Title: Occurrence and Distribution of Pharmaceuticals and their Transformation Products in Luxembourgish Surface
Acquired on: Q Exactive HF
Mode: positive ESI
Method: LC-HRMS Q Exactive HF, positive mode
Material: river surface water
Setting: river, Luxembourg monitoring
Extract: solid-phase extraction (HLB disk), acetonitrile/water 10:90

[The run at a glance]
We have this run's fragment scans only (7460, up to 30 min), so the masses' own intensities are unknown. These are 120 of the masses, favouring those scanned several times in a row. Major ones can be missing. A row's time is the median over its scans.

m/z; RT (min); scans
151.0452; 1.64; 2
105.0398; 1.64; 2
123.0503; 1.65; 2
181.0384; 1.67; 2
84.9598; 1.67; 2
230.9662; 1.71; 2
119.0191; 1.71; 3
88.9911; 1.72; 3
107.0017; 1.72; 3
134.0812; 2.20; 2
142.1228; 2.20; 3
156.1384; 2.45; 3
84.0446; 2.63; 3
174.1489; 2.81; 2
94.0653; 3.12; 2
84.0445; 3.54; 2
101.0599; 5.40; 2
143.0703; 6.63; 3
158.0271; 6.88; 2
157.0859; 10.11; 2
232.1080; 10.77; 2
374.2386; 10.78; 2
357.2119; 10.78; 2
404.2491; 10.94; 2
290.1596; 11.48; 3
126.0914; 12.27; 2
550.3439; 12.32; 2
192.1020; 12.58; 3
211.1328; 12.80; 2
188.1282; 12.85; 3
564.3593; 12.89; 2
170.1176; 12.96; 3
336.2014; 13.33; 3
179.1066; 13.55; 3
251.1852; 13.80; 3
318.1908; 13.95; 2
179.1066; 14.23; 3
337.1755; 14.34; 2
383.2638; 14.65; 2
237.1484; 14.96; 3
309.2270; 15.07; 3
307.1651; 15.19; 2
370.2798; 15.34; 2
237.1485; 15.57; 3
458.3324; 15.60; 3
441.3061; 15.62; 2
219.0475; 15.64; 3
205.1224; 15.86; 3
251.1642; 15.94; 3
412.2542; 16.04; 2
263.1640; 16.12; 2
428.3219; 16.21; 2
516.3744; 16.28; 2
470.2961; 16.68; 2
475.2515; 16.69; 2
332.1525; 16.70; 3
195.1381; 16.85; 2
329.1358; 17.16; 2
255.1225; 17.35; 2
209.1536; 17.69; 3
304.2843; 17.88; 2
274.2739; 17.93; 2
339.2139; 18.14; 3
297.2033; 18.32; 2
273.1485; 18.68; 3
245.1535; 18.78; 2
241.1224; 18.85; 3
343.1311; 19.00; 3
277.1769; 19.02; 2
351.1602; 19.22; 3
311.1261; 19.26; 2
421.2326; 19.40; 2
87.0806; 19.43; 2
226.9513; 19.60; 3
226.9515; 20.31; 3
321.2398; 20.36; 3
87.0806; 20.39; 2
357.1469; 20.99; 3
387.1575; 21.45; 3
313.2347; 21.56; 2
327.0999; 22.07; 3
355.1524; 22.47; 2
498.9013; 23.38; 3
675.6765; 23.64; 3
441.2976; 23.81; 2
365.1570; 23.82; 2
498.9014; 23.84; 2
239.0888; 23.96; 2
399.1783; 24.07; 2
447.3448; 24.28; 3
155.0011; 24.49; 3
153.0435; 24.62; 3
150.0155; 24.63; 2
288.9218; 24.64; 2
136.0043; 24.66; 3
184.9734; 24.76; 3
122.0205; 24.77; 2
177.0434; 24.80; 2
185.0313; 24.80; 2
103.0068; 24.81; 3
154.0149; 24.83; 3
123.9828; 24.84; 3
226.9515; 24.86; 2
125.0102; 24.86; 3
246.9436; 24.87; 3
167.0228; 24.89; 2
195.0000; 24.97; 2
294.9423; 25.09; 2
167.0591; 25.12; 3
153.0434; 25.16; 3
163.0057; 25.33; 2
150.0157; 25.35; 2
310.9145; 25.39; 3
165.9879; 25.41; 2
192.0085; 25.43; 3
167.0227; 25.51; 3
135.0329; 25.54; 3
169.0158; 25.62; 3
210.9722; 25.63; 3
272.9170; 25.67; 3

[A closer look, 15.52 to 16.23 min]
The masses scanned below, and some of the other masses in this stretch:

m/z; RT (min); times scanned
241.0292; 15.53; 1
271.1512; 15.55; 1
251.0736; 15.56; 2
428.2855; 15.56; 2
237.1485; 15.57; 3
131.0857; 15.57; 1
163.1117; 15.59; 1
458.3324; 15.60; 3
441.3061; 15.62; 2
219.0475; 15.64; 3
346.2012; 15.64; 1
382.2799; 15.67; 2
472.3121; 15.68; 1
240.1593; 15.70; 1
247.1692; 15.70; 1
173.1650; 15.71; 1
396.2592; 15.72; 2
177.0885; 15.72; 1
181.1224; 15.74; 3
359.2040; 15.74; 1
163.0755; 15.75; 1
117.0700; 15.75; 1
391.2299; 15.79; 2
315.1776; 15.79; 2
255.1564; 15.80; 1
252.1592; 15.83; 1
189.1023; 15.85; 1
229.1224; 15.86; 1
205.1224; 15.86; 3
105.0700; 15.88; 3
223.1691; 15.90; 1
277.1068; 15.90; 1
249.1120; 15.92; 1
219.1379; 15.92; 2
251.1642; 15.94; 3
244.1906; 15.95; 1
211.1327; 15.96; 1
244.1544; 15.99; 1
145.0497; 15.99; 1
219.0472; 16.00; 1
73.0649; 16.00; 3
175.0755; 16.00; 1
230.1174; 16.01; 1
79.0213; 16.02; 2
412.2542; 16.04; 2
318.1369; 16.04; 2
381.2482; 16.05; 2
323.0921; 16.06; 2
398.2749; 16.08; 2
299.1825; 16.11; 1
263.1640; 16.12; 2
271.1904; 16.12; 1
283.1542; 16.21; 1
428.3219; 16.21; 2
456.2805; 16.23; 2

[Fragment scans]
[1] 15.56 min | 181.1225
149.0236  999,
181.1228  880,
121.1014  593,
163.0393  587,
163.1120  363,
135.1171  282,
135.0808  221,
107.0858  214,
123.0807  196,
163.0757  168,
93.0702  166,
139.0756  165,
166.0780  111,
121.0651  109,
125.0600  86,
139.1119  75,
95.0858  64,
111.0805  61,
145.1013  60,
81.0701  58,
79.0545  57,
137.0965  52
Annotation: The ion is C11H17O2+. (p = 0.99).
Annotated peaks:
79.0545 = C6H7+
81.0701 = C6H9+
93.0702 = C7H9+
95.0858 = C7H11+
107.0858 = C8H11+
111.0805 = C7H11O+
121.0651 = C8H9O+
121.1014 = C9H13+
123.0807 = C8H11O+
125.0600 = C7H9O2+
135.0808 = C9H11O+
135.1171 = C10H15+
137.0965 = C9H13O+
139.0756 = C8H11O2+
139.1119 = C9H15O+
145.1013 = C11H13+
163.1120 = C11H15O+
181.1228 = precursor

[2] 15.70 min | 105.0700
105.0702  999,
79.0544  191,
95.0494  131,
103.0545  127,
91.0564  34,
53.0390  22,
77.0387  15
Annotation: The ion is C8H9+.

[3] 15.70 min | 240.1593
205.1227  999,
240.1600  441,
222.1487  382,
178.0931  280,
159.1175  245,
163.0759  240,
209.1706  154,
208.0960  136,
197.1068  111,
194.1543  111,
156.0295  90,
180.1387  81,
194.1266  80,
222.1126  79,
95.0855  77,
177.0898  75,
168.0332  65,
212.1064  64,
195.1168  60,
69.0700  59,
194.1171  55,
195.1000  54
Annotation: The ion is C13H22NO3+. (p = 0.98).
Annotated peaks:
69.0700 = C5H9+
95.0855 = C7H11+
159.1175 = C12H15+
163.0759 = C10H11O2+
180.1387 = C11H18NO+
194.1171 = C11H16NO2+
194.1543 = C12H20NO+
205.1227 = C13H17O2+
222.1487 = C13H20NO2+
240.1600 = precursor

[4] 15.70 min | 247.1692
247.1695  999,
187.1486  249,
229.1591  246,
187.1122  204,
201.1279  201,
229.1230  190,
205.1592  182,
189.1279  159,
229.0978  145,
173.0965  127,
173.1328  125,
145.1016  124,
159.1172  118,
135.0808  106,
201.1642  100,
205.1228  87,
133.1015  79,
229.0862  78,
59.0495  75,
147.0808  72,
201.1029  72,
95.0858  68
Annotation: The ion is C16H23O2+. (p = 0.99).
Annotated peaks:
59.0495 = C3H7O+
95.0858 = C7H11+
133.1015 = C10H13+
135.0808 = C9H11O+
145.1016 = C11H13+
147.0808 = C10H11O+
159.1172 = C12H15+
173.0965 = C12H13O+
173.1328 = C13H17+
187.1122 = C13H15O+
187.1486 = C14H19+
189.1279 = C13H17O+
201.1279 = C14H17O+
201.1642 = C15H21+
205.1228 = C13H17O2+
205.1592 = C14H21O+
229.1591 = C16H21O+
247.1695 = precursor

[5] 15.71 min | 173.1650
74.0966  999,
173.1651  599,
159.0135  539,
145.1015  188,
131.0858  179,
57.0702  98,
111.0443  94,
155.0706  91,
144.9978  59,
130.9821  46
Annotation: Tentative composition C9H21N2O+. The call may need more than this one scan. (p = 0.84).
Annotated peaks:
57.0702 = C4H9+
74.0966 = C4H12N+
173.1651 = precursor
Structure candidates for C9H20N2O [M+H]+, most likely first:
0.19 N,N'-Dibutylurea, CCCCNC(=O)NCCCC
0.81 none of these

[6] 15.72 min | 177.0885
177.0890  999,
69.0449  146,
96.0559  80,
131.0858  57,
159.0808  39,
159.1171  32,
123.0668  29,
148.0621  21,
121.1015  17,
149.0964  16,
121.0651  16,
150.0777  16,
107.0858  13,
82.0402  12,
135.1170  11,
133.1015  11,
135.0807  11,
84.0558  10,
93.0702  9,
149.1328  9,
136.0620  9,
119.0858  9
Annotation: The ion is C9H14NaO2+. Another ion of the same compound would help confirm this.

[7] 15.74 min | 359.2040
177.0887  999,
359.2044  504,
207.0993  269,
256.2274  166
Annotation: The ion is C14H27N6O5+. (p = 0.95). Likely class: Organonitrogen compounds. This scan alone may not settle the call.
Annotated peaks:
177.0887 = C7H9N6+
359.2044 = precursor

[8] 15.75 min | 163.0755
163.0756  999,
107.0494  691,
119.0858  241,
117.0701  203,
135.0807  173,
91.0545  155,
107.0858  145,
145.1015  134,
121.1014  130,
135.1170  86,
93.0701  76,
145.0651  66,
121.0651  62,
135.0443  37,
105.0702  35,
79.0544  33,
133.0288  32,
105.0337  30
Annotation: The ion is C10H11O2+. May be an in-source fragment. (p = 1.00).
Annotated peaks:
79.0544 = C6H7+
91.0545 = C7H7+
93.0701 = C7H9+
105.0337 = C7H5O+
105.0702 = C8H9+
107.0494 = C7H7O+
107.0858 = C8H11+
117.0701 = C9H9+
119.0858 = C9H11+
121.0651 = C8H9O+
133.0288 = C8H5O2+
135.0443 = C8H7O2+
135.0807 = C9H11O+
145.0651 = C10H9O+
163.0756 = precursor

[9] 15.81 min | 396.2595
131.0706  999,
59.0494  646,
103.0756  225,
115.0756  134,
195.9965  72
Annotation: C18H38NO8+; most likely C18H34O8 as [M+NH4]+. No structure assigned. (p = 0.93).
Annotated peaks:
59.0494 = C3H7O+
103.0756 = C5H11O2+
115.0756 = C6H11O2+
131.0706 = C6H11O3+

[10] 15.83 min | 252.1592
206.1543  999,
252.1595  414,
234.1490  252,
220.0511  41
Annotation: C14H22NO3+; most likely C14H21NO3 as [M+H]+. No structure assigned. (p = 0.98).
Annotated peaks:
206.1543 = C13H20NO+
234.1490 = C14H20NO2+
252.1595 = precursor
Structure candidates for C14H21NO3 [M+H]+, most likely first:
0.15 2-(4-methoxyanilino)heptanoic acid, CCCCCC(Nc1ccc(OC)cc1)C(=O)O
0.03 2-(4-methoxyanilino)-3-methylhexanoic acid, CCCC(C)C(Nc1ccc(OC)cc1)C(=O)O
0.82 none of these

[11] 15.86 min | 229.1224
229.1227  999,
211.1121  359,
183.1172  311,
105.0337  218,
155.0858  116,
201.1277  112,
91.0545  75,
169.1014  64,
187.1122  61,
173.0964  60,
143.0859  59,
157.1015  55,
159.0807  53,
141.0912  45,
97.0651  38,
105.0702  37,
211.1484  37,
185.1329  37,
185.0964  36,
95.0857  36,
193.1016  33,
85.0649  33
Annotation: The ion is C15H17O2+. (p = 1.00).
Annotated peaks:
85.0649 = C5H9O+
91.0545 = C7H7+
95.0857 = C7H11+
97.0651 = C6H9O+
105.0337 = C7H5O+
105.0702 = C8H9+
141.0912 = C8H13O2+
143.0859 = C11H11+
155.0858 = C12H11+
157.1015 = C12H13+
159.0807 = C11H11O+
169.1014 = C13H13+
173.0964 = C12H13O+
183.1172 = C14H15+
185.0964 = C13H13O+
185.1329 = C14H17+
187.1122 = C13H15O+
193.1016 = C15H13+
201.1277 = C14H17O+
211.1121 = C15H15O+
229.1227 = precursor

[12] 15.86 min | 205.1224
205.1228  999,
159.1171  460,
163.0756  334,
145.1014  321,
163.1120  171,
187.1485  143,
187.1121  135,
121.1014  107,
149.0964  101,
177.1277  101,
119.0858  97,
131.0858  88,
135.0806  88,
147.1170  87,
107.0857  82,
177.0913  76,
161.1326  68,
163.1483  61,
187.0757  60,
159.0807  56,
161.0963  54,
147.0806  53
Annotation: The ion is C13H17O2+. (p = 1.00).
Annotated peaks:
107.0857 = C8H11+
119.0858 = C9H11+
121.1014 = C9H13+
131.0858 = C10H11+
135.0806 = C9H11O+
145.1014 = C11H13+
147.0806 = C10H11O+
147.1170 = C11H15+
149.0964 = C10H13O+
159.0807 = C11H11O+
159.1171 = C12H15+
161.0963 = C11H13O+
161.1326 = C12H17+
163.0756 = C10H11O2+
163.1120 = C11H15O+
177.0913 = C11H13O2+
177.1277 = C12H17O+
187.1121 = C13H15O+
205.1228 = precursor

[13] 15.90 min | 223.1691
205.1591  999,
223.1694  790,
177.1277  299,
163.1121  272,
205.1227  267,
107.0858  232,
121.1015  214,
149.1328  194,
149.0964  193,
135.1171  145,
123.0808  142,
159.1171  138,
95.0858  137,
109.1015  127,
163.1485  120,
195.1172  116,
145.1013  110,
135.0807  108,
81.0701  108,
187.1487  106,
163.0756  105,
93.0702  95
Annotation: C14H23O2+; most likely C14H22O2 as [M+H]+. No structure assigned. (p = 0.84).
Annotated peaks:
81.0701 = C6H9+
93.0702 = C7H9+
95.0858 = C7H11+
107.0858 = C8H11+
109.1015 = C8H13+
121.1015 = C9H13+
123.0808 = C8H11O+
135.0807 = C9H11O+
135.1171 = C10H15+
145.1013 = C11H13+
149.0964 = C10H13O+
149.1328 = C11H17+
159.1171 = C12H15+
163.1121 = C11H15O+
163.1485 = C12H19+
177.1277 = C12H17O+
187.1487 = C14H19+
205.1591 = C14H21O+
223.1694 = precursor

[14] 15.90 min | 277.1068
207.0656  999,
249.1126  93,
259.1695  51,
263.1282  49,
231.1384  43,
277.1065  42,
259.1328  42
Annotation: The ion is C15H17O5+. (p = 1.00). Likely class: Isocoumarans.
Annotated peaks:
207.0656 = C11H11O4+
249.1126 = C14H17O4+
277.1065 = precursor

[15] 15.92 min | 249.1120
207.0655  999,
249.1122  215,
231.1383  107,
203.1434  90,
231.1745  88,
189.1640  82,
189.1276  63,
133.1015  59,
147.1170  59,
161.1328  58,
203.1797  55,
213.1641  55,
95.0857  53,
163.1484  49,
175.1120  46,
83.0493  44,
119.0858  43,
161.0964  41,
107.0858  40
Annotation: The ion is C14H17O4+. (p = 0.99).
Annotated peaks:
83.0493 = C5H7O+
95.0857 = C7H11+
107.0858 = C8H11+
119.0858 = C9H11+
133.1015 = C10H13+
147.1170 = C11H15+
161.0964 = C11H13O+
161.1328 = C12H17+
175.1120 = C12H15O+
207.0655 = C11H11O4+
249.1122 = precursor

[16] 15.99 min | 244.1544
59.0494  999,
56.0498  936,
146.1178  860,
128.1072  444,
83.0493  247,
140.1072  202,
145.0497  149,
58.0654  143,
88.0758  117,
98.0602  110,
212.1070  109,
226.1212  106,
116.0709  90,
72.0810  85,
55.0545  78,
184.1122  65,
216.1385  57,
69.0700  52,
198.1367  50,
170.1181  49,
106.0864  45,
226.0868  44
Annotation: The ion is C12H22NO4+. (p = 0.99).
Annotated peaks:
55.0545 = C4H7+
56.0498 = C3H6N+
58.0654 = C3H8N+
59.0494 = C3H7O+
69.0700 = C5H9+
72.0810 = C4H10N+
83.0493 = C5H7O+
88.0758 = C4H10NO+
98.0602 = C5H8NO+
106.0864 = C4H12NO2+
116.0709 = C5H10NO2+
128.1072 = C7H14NO+
140.1072 = C8H14NO+
145.0497 = C6H9O4+
146.1178 = C7H16NO2+
170.1181 = C9H16NO2+
226.1212 = C12H18O4+•

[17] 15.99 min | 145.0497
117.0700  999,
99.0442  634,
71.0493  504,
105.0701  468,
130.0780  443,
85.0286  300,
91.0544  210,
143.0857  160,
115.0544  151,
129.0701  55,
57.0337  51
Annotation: The ion is C6H9O4+.

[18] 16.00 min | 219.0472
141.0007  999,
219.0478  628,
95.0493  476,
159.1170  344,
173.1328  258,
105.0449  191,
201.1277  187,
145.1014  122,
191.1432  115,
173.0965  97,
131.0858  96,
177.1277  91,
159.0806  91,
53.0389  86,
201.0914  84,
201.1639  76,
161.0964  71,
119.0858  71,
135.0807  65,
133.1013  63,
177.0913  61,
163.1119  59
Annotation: [M+H]+ of C12H10O2S, probably Diphenylsulfone, O=S(=O)(c1ccccc1)c1ccccc1. (p = 0.78). Likely class: Benzene and substituted derivatives.
Annotated peaks:
53.0389 = C4H5+
95.0493 = C6H7O+
119.0858 = C9H11+
131.0858 = C10H11+
141.0007 = C6H5O2S+ (*S(=O)(=O)c1ccccc1)
159.0806 = C11H11O+
219.0478 = precursor
Structure candidates for C12H10O2S [M+H]+, most likely first:
0.78 Diphenylsulfone, O=S(=O)(c1ccccc1)c1ccccc1
0.22 none of these

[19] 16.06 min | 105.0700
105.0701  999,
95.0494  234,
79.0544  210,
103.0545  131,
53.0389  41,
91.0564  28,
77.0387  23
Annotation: The ion is C8H9+.

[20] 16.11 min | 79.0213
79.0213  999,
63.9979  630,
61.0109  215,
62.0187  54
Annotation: C2H6OS, seen as [M+H]+; assigned to Dimethyl sulfoxide, C[S+](C)[O-]. (p = 0.90).
Annotated peaks:
61.0109 = C2H5S+
79.0213 = precursor
Structure candidates for C2H6OS [M+H]+, most likely first:
0.90 Dimethyl sulfoxide, C[S+](C)[O-]
0.10 none of these

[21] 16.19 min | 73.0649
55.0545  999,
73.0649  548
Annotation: C4H9O+; most likely C4H8O as [M+H]+. No structure assigned. (p = 0.95). Likely class: Organooxygen compounds.
Annotated peaks:
55.0545 = C4H7+
73.0649 = precursor
Structure candidates for C4H8O [M+H]+, most likely first:
0.47 Butanone, CCC(C)=O
0.11 2-methylpropanal, CC(C)C=O
0.42 none of these

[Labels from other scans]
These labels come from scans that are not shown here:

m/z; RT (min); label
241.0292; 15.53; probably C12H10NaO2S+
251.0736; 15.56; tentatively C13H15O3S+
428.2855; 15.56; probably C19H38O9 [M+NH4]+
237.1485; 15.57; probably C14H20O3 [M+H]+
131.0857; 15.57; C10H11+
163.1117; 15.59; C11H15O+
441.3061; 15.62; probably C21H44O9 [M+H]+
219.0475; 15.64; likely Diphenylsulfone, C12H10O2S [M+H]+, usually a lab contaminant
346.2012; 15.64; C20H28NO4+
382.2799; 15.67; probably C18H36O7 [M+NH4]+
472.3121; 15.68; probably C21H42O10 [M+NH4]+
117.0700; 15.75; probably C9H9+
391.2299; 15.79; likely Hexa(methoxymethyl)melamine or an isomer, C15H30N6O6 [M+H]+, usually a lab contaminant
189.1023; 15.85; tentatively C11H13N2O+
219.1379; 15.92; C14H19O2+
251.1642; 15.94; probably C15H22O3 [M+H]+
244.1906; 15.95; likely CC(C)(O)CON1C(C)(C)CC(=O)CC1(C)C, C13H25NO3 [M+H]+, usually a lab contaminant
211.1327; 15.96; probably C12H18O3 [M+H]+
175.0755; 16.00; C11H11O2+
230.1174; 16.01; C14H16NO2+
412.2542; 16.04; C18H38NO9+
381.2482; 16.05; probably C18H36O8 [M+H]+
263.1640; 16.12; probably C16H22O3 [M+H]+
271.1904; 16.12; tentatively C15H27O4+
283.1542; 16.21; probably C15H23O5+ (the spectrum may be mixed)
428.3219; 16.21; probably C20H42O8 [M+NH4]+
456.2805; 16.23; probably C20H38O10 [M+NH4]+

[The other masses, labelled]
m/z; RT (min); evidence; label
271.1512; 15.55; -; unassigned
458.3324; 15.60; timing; probably [M+NH4]+ of the molecule that gives 441.3061 (C21H44O9)
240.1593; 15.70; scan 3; C13H22NO3+
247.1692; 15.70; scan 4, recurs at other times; C16H23O2+ (perhaps background, or a peak's tail)
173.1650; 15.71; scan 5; tentatively C9H21N2O+
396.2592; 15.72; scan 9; probably C18H34O8 [M+NH4]+
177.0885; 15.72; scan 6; probably C9H14NaO2+
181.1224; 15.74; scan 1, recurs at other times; C11H17O2+ (perhaps background, or a peak's tail)
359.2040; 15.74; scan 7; probably C14H27N6O5+
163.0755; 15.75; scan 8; C10H11O2+
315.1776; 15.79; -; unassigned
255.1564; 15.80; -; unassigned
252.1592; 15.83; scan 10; probably C14H21NO3 [M+H]+
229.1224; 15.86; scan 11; C15H17O2+
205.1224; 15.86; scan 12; C13H17O2+
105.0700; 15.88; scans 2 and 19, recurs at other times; probably C8H9+ (perhaps background, or a peak's tail)
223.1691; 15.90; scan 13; probably C14H22O2 [M+H]+
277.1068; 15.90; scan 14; C15H17O5+
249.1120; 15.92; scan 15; C14H17O4+
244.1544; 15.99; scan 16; C12H22NO4+
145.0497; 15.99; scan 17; probably C6H9O4+
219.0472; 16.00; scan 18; likely Diphenylsulfone, C12H10O2S [M+H]+, usually a lab contaminant
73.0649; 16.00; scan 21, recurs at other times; probably C4H8O [M+H]+ (perhaps background, or a peak's tail)
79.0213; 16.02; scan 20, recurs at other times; Dimethyl sulfoxide, C2H6OS [M+H]+, usually a lab contaminant (perhaps background, or a peak's tail)
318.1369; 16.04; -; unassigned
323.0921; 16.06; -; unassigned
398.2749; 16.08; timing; probably [M+NH4]+ of the molecule that gives 381.2482 (C18H36O8)
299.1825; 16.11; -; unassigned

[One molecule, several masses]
- At 15.62 min, 2 masses probably come from one molecule, C21H44O9: 441.3061 [M+H]+ and 458.3324 [M+NH4]+.
- At 16.05 min, 2 masses probably come from one molecule, C18H36O8: 381.2482 [M+H]+ and 398.2749 [M+NH4]+.